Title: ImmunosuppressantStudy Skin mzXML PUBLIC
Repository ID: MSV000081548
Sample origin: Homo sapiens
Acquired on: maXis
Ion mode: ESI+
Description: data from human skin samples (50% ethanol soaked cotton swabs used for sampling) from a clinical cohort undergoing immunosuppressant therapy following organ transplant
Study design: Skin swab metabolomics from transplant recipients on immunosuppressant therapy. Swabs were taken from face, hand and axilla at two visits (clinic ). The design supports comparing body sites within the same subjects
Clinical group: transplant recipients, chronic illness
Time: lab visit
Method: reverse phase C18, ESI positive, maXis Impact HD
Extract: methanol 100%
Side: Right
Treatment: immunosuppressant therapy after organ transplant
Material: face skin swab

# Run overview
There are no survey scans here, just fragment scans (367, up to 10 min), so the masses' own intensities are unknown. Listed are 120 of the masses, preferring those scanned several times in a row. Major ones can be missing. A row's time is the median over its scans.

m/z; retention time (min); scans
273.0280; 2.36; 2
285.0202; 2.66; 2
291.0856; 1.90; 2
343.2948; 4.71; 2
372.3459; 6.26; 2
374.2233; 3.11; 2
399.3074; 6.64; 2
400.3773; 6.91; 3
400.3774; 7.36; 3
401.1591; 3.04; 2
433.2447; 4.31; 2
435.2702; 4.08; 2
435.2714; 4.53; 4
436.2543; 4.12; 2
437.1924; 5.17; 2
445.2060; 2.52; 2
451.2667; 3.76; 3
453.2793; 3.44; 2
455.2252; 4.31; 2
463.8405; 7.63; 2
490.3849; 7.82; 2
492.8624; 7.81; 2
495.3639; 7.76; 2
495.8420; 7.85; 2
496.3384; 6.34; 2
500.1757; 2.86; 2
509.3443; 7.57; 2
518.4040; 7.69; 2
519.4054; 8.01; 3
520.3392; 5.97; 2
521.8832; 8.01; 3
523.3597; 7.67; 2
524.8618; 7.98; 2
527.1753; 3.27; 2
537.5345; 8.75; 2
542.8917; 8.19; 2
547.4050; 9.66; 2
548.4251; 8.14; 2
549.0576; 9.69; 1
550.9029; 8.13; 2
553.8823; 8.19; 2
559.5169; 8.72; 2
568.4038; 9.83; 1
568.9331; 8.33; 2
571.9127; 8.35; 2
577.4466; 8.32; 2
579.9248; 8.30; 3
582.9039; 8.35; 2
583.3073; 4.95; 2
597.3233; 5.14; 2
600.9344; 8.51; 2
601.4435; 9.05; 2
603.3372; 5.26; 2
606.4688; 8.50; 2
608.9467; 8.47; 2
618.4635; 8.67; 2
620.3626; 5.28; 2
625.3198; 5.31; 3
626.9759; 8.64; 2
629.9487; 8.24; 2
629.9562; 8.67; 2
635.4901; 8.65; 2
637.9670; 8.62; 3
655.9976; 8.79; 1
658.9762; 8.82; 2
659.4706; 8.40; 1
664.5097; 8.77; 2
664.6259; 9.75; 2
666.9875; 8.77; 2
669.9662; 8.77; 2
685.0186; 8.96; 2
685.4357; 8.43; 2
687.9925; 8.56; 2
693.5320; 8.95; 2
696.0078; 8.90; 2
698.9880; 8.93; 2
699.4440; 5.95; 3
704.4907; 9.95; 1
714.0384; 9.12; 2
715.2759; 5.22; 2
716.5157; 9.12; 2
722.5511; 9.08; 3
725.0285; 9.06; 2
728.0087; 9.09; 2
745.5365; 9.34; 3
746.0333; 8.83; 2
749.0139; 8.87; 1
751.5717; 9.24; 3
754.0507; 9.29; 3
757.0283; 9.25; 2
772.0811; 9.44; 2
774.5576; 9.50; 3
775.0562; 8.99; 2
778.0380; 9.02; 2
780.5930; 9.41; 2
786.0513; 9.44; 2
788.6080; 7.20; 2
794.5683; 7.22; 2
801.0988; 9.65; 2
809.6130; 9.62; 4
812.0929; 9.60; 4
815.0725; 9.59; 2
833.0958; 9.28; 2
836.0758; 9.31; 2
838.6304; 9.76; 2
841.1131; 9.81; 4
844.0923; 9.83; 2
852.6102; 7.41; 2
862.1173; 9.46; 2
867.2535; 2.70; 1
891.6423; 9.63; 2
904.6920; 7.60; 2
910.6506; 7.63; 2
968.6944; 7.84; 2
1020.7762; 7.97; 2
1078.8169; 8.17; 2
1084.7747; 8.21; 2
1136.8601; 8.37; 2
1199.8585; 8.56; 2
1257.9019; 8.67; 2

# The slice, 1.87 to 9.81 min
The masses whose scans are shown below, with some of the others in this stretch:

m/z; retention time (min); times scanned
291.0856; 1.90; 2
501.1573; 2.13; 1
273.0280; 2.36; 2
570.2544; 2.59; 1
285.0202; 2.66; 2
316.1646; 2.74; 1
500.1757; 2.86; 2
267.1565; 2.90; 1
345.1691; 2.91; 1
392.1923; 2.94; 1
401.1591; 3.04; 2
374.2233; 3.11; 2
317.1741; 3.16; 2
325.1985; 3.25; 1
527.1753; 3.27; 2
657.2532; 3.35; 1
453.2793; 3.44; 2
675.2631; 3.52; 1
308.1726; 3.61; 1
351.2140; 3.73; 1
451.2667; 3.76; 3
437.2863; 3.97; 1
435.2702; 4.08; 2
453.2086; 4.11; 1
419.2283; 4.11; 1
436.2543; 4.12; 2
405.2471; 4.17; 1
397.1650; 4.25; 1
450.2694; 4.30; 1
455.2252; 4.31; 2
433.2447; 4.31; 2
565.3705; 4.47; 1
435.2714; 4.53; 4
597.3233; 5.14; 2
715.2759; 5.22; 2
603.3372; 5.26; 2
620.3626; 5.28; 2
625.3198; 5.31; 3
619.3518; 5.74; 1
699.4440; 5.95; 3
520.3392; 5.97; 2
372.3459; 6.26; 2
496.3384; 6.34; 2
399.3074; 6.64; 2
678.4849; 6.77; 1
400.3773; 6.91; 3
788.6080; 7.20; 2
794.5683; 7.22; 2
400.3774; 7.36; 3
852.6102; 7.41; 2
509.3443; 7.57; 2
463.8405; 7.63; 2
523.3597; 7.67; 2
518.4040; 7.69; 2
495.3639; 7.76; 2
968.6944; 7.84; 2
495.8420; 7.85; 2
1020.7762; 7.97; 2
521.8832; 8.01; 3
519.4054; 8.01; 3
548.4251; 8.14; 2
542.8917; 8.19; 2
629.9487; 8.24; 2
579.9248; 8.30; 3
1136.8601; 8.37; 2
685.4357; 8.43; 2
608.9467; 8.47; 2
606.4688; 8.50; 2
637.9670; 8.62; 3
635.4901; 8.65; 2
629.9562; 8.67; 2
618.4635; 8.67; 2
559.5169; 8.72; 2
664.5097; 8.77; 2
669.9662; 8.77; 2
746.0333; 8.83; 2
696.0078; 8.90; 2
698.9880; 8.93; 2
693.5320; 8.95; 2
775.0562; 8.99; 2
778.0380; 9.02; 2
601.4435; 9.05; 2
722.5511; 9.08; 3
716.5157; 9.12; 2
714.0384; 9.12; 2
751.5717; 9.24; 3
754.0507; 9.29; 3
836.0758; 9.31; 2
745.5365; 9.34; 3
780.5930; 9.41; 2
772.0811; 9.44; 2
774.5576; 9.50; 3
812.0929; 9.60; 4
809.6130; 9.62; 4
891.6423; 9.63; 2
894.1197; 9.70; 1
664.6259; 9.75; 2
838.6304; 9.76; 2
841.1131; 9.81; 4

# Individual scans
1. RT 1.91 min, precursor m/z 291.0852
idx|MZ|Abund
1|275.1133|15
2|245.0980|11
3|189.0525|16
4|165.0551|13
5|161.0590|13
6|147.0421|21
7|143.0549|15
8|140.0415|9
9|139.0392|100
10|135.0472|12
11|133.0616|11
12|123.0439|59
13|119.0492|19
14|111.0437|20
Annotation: Fragment formulas: 139.0392 C7H7O3+, 123.0439 C7H7O2+, 111.0437 C6H7O2+. Tentatively epicatechin, Oc1cc(O)c2c(c1)OC(c1ccc(O)c(O)c1)C(O)C2 or a related isomer (C15H14O6, [M+H]+). Class: Flavonoids.
Structure candidates for C15H14O6 [M+H]+, most likely first:
  epicatechin, Oc1cc(O)c2c(c1)OC(c1ccc(O)c(O)c1)C(O)C2 36%
  not listed 64%

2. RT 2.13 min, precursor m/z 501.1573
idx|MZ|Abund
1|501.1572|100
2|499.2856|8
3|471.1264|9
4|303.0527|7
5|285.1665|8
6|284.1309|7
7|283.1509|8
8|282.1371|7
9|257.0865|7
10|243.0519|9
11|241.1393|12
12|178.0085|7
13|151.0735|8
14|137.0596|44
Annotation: Tentative composition C20H30NaO13+. A better scan would help confirm this.

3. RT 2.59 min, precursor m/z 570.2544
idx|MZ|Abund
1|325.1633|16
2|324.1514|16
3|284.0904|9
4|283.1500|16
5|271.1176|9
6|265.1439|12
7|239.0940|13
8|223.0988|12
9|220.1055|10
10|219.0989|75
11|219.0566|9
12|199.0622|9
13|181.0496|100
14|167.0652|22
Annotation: Tentatively 5'-Methoxyisolariciresinol 3alpha-O-beta-glucopyranoside, COc1cc2c(cc1O)C(c1cc(OC)c(O)c(OC)c1)C(COC1OC(CO)C(O)C(O)C1O)C(CO)C2 or a related isomer (C27H36O12, [M+NH4]+). A better scan would help confirm this.
Structure candidates for C27H36O12 [M+NH4]+, most likely first:
  5'-Methoxyisolariciresinol 3alpha-O-beta-glucopyranoside, COc1cc2c(cc1O)C(c1cc(OC)c(O)c(OC)c1)C(COC1OC(CO)C(O)C(O)C1O)C(CO)C2 16%
  Lyoniside, COc1cc(C2c3c(cc(OC)c(O)c3OC)CC(CO)C2COC2OCC(O)C(O)C2O)cc(OC)c1O 11%
  not listed 73%

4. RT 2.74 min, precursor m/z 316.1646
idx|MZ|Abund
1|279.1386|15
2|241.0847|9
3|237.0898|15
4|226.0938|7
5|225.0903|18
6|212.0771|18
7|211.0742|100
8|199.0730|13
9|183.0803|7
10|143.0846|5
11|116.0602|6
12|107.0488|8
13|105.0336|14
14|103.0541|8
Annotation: Likely metal adduct ion.

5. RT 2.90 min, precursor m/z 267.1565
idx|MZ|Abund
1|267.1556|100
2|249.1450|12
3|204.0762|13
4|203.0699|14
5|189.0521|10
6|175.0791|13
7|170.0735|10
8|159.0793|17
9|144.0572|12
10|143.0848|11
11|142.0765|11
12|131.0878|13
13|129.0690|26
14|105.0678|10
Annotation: Losses from the precursor: H2O to 249.1450. Tentative composition C13H24NaO4+. A better scan would help confirm this.

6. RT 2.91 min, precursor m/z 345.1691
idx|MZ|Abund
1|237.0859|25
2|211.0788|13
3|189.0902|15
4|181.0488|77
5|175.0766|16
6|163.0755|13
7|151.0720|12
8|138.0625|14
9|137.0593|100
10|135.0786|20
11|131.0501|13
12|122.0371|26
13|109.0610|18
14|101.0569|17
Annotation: Assigned ions: 189.0902 C12H13O2+, 181.0488 C9H9O4+, 163.0755 C10H11O2+, 137.0593 C8H9O2+. C20H25O5+; most likely C20H24O5 as [M+H]+. No structure assigned.
Structure candidates for C20H24O5 [M+H]+, most likely first:
  3,4-Divanillyltetrahydrofuran, COc1cc(CC2COCC2Cc2ccc(O)c(OC)c2)ccc1O 15%
  C=CCC1CC2(C(C)Cc3ccc(OC)c(O)c3)OCOC2=CC1=O 4%
  not listed 81%

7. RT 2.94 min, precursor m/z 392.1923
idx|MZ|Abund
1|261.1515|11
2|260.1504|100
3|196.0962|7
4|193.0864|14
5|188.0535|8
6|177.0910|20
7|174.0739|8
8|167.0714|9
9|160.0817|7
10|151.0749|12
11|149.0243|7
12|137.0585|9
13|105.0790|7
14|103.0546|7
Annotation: Losses from the precursor: C5H8O4 to 260.1504. By mass alone: 103.0546 C8H7+. No formula scored well. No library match.

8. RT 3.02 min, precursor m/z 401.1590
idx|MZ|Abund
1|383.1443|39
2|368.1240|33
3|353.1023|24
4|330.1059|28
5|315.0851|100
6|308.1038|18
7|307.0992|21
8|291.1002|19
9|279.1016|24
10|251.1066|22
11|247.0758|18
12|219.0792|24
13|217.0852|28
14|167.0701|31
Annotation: Fragment formulas: 315.0851 C17H15O6+, 167.0701 C9H11O3+. C22H25O7+; most likely C22H24O7 as [M+H]+. No structure assigned.

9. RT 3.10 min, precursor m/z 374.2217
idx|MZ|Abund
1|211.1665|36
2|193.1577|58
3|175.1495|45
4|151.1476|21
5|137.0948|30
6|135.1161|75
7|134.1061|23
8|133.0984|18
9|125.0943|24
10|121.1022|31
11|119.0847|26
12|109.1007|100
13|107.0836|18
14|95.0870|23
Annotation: By mass alone: 151.1476 C11H19+, 135.1161 C10H15+, 121.1022 C9H13+, 109.1007 C8H13+. No formula scored well. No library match.

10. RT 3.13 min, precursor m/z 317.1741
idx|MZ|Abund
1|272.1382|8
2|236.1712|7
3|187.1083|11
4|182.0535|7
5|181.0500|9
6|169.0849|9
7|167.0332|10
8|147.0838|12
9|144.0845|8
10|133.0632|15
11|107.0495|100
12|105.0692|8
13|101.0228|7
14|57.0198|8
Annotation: Fragment formulas: 181.0500 C9H9O4+, 167.0332 C8H7O4+, 107.0495 C7H7O+, 105.0692 C8H9+. C19H25O4+; most likely C19H24O4 as [M+H]+. No structure assigned.

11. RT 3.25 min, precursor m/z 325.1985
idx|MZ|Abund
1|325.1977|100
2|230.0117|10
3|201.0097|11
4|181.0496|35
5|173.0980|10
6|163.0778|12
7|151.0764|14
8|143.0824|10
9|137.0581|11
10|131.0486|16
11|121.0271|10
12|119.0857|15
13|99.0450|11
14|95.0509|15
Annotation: By mass alone: 119.0857 C9H11+, 99.0450 C5H7O2+. No formula scored well. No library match.

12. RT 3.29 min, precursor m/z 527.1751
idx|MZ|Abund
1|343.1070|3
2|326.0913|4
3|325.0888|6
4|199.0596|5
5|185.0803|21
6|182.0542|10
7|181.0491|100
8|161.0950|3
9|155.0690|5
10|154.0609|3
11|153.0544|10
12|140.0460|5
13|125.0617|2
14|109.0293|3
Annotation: Tentatively COc1cc(C(=O)OCC2OC(Oc3cc(OC)c(OC)c(OC)c3)C(O)C(O)C2O)cc(OC)c1O or a related isomer (C24H30O13, [M+H]+). Class: Tannins.
Structure candidates for C24H30O13 [M+H]+, most likely first:
  COc1cc(C(=O)OCC2OC(Oc3cc(OC)c(OC)c(OC)c3)C(O)C(O)C2O)cc(OC)c1O 12%
  COc1cc(OC)c(OC2OC(COC(=O)c3cc(OC)c(O)c(OC)c3)C(O)C(O)C2O)c(OC)c1 (in silico) 4%
  not listed 84%

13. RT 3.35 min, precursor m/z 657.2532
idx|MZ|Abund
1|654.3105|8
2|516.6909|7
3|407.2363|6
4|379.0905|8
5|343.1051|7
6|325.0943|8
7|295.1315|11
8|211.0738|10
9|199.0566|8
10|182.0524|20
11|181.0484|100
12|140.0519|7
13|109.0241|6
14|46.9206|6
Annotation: Tentative composition C34H41O13+.

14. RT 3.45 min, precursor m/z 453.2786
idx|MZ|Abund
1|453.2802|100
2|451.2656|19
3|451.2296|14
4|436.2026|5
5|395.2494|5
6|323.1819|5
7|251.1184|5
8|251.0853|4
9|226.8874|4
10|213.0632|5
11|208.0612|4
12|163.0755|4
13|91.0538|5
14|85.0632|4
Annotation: By mass alone: 91.0538 C7H7+. No formula scored well. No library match.

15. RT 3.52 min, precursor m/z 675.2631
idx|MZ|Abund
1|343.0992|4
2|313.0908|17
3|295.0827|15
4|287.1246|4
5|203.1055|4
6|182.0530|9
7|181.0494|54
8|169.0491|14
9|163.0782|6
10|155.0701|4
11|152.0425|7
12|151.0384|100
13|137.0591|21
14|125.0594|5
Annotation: Tentatively COc1cc(CC(CO)C(CO)Cc2ccc(OC3OC(COC(=O)c4ccc(O)c(OC)c4)C(O)C(O)C3O)c(OC)c2)ccc1O or a related isomer (C34H42O14, [M+H]+). Class: Lignan glycosides.

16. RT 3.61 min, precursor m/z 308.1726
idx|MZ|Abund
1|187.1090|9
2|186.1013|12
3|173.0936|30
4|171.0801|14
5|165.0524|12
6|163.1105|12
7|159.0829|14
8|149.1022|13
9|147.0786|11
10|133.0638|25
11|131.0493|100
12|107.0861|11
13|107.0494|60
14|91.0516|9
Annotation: By mass alone: 107.0861 C8H11+, 107.0494 C7H7O+. No formula scored well. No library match.

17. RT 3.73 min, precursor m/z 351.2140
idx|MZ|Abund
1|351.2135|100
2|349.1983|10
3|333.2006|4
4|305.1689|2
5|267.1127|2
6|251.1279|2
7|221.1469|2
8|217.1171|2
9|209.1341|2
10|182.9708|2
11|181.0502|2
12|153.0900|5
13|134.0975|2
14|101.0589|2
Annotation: By mass alone: 134.0975 C9H12N+. No formula scored well. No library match.

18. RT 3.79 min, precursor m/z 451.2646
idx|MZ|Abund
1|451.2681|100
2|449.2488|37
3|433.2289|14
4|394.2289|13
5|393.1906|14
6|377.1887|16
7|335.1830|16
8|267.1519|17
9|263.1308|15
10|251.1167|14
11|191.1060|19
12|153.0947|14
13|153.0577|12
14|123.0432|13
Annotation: Tentative formulas, best first: C24H39N2O4S+ 0.11. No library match.

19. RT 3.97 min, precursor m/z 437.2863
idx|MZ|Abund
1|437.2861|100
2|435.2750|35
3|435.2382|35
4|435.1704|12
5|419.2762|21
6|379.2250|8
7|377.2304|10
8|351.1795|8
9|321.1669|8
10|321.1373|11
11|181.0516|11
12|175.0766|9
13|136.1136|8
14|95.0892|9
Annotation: Losses from the precursor: H2O to 419.2762. No formula scored well. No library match.

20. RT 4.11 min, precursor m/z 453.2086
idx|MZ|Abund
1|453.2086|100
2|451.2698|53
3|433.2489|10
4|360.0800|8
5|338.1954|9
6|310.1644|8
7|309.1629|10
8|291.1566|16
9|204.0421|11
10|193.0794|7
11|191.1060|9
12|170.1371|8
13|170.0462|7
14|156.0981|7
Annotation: Losses from the precursor: C6H10O5 to 291.1566. No formula scored well. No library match.

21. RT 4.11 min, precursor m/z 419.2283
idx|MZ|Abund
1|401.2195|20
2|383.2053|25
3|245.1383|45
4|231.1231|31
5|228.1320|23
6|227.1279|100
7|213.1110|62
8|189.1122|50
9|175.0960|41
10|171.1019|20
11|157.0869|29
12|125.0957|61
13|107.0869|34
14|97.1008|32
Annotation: Losses from the precursor: H2O to 401.2195. Fragments: 227.1279 C12H19O4+, 213.1110 C11H17O4+, 125.0957 C8H13O+. Tentative composition C20H35O9+.

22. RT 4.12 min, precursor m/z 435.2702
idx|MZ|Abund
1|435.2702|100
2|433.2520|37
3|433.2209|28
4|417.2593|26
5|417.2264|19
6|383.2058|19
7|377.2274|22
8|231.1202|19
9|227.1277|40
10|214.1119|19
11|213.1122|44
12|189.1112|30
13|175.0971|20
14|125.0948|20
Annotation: Losses from the precursor: H2O to 417.2593. No formula scored well. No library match.

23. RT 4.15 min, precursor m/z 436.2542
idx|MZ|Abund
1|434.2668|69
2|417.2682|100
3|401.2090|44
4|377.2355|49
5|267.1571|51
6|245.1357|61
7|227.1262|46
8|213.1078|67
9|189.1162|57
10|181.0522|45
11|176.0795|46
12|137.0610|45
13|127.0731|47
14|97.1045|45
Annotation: Ion formula C20H38NO9+; adduct and structure open. A better scan would help confirm this.

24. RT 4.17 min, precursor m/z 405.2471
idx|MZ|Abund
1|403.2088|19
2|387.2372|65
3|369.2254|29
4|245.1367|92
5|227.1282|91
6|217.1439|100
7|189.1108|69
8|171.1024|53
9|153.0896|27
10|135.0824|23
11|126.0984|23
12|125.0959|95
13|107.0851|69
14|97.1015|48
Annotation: Losses from the precursor: H2O to 387.2372, 2 H2O to 369.2254. Fragment formulas: 387.2372 C20H35O7+, 227.1282 C12H19O4+, 217.1439 C11H21O4+, 171.1024 C9H15O3+, 125.0959 C8H13O+, 107.0851 C8H11+. Tentative composition C20H37O8+.

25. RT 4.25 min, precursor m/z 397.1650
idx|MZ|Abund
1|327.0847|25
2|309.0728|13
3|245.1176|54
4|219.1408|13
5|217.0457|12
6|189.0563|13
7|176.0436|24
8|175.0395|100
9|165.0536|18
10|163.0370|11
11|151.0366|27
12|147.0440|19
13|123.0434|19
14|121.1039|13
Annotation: Fragments: 327.0847 C18H15O6+, 245.1176 C15H17O3+, 175.0395 C10H7O3+. C23H25O6+; most likely C23H24O6 as [M+H]+. No structure assigned.
Structure candidates for C23H24O6 [M+H]+, most likely first:
  CCOC(=O)C(Oc1ccc2oc(C)c(C(=O)OC(C)C)c2c1)c1ccccc1 7%
  CC(C)OC(=O)c1cc(Cc2c(O)c3ccccc3oc2=O)ccc1OC(C)C 5%
  not listed 88%

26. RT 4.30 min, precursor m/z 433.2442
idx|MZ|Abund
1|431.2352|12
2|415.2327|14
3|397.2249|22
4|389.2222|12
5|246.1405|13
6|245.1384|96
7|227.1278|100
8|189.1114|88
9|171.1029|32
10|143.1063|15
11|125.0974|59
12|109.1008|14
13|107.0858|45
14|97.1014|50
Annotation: Losses from the precursor: H2O to 415.2327, 2 H2O to 397.2249. By mass alone: 109.1008 C8H13+, 107.0858 C8H11+, 97.1014 C7H13+. No formula scored well. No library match.

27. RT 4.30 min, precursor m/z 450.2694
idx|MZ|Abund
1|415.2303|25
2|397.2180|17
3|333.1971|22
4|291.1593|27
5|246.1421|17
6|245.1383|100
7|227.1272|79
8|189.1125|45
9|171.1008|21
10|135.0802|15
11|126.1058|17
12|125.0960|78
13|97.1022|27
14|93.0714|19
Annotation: Tentative composition C21H40NO9+.

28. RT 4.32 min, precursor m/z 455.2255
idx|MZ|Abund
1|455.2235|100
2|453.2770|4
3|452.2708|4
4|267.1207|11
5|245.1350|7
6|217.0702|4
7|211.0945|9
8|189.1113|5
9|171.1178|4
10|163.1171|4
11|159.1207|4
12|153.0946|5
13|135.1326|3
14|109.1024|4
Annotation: Tentative composition C21H36NaO9+. A better scan would help confirm this.

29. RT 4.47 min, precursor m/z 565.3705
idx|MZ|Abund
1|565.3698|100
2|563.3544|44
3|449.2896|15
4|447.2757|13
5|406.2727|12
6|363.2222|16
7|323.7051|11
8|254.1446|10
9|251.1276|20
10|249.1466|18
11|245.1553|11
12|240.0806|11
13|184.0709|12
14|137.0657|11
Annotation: No formula scored well. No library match.

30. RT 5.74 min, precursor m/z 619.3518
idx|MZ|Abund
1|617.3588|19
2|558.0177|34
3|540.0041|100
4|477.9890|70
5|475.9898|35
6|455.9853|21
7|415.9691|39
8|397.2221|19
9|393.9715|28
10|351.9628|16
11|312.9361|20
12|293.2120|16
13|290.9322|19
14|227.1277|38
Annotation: No formula scored well. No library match.

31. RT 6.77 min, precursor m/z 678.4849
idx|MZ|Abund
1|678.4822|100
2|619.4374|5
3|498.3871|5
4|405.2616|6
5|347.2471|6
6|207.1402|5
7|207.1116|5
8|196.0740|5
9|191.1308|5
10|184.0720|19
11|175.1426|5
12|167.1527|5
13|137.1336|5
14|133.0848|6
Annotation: By mass alone: 137.1336 C10H17+. No formula scored well. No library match.

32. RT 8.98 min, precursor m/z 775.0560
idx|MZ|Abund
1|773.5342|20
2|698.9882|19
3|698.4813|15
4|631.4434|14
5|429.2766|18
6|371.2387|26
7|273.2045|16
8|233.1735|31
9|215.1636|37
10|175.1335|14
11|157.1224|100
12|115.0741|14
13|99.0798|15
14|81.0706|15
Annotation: By mass alone: 81.0706 C6H9+. No formula scored well. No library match.

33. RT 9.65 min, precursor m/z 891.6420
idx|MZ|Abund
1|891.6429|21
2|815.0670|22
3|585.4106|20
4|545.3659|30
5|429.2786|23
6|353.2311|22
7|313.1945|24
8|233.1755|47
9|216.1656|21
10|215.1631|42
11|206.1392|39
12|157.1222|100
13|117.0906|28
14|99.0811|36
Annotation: By mass alone: 99.0811 C6H11O+. No formula scored well. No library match.

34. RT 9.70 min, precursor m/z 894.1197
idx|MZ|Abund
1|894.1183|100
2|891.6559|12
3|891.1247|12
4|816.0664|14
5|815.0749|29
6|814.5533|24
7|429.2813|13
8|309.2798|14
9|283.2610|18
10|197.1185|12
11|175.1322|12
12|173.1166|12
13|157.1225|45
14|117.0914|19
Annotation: By mass alone: 117.0914 C6H13O2+. No formula scored well. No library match.

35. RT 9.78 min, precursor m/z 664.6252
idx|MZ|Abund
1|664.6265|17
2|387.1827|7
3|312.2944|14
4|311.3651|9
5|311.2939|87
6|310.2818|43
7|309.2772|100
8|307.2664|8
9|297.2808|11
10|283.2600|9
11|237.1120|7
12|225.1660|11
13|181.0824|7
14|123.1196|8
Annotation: C42H82NO4+; most likely C42H82NO4 as [M]+. No structure assigned. A better scan would help confirm this.
Structure candidates for C42H82NO4 [M]+, most likely first:
  CCCCCCCCC=CCCCCCCCC(=O)OCC[N+](C)(C)CCOC(=O)CCCCCCCCCCCCCCCCC (in silico) 10%
  not listed 90%

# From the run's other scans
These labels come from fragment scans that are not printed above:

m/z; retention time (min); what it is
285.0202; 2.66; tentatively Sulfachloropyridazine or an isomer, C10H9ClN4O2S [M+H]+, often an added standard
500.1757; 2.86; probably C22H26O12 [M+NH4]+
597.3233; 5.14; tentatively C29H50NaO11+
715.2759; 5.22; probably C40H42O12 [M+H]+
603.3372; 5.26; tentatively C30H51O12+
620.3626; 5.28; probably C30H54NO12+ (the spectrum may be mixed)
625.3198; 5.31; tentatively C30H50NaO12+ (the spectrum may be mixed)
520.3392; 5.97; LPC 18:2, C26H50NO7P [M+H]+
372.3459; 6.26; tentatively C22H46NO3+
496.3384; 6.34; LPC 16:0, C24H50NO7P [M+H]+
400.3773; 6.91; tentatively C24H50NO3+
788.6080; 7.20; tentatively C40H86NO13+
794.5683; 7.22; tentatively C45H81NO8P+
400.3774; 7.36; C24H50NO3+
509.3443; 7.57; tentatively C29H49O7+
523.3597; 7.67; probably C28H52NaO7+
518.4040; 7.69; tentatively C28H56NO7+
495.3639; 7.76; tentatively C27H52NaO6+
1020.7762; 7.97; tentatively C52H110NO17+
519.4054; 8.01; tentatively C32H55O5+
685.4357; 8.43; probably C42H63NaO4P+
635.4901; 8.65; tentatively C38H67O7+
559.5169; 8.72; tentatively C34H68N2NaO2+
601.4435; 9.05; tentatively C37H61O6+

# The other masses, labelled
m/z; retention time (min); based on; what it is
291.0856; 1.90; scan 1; tentatively epicatechin or an isomer, C15H14O6 [M+H]+
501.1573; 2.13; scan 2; tentatively C20H30NaO13+
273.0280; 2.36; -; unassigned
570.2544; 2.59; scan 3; tentatively 5'-Methoxyisolariciresinol 3alpha-O-beta-glucopyranoside or an isomer, C27H36O12 [M+NH4]+
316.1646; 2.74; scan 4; probably a metal adduct ion
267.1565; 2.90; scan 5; tentatively C13H24NaO4+
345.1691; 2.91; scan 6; probably C20H24O5 [M+H]+
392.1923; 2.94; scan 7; unassigned
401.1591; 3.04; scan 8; probably C22H24O7 [M+H]+
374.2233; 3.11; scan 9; unassigned
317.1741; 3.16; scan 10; probably C19H24O4 [M+H]+
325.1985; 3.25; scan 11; unassigned
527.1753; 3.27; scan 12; tentatively COc1cc(C(=O)OCC2OC(Oc3cc(OC)c(OC)c(OC)c3)C(O)C(O)C2O)cc(OC)c1O or an isomer, C24H30O13 [M+H]+
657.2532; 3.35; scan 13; tentatively C34H41O13+
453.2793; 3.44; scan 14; unassigned
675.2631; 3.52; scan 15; tentatively COc1cc(CC(CO)C(CO)Cc2ccc(OC3OC(COC(=O)c4ccc(O)c(OC)c4)C(O)C(O)C3O)c(OC)c2)ccc1O or an isomer, C34H42O14 [M+H]+
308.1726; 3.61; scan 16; unassigned
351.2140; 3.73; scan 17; unassigned
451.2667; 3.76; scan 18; unassigned
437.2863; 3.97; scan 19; unassigned
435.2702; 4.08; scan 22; unassigned
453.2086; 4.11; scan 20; unassigned
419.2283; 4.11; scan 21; tentatively C20H35O9+
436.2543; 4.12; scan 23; probably C20H38NO9+
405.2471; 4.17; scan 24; tentatively C20H37O8+
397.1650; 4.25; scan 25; probably C23H24O6 [M+H]+
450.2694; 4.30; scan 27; tentatively C21H40NO9+
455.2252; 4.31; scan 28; tentatively C21H36NaO9+
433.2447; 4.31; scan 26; unassigned
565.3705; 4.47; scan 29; unassigned
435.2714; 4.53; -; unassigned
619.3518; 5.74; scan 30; unassigned
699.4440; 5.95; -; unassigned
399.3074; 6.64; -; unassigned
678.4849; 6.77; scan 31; unassigned
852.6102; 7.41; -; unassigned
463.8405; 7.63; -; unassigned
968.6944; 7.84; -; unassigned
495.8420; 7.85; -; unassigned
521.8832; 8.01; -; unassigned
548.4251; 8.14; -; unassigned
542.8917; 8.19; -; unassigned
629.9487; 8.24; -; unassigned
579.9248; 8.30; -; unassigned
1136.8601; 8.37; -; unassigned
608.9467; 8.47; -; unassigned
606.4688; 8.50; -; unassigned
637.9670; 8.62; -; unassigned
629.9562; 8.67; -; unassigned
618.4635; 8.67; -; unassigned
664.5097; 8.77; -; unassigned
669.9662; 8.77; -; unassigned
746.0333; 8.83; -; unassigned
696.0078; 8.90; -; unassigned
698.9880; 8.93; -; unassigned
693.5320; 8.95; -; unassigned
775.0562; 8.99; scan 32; unassigned
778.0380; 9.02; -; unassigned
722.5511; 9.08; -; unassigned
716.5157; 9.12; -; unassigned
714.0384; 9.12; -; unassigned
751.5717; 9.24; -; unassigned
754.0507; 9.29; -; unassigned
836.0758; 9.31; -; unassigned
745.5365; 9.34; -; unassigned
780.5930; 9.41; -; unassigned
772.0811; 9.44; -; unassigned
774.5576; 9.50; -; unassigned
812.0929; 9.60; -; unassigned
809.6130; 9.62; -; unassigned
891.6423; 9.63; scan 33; unassigned
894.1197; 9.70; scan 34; unassigned
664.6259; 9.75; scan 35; probably C42H82NO4 [M]+
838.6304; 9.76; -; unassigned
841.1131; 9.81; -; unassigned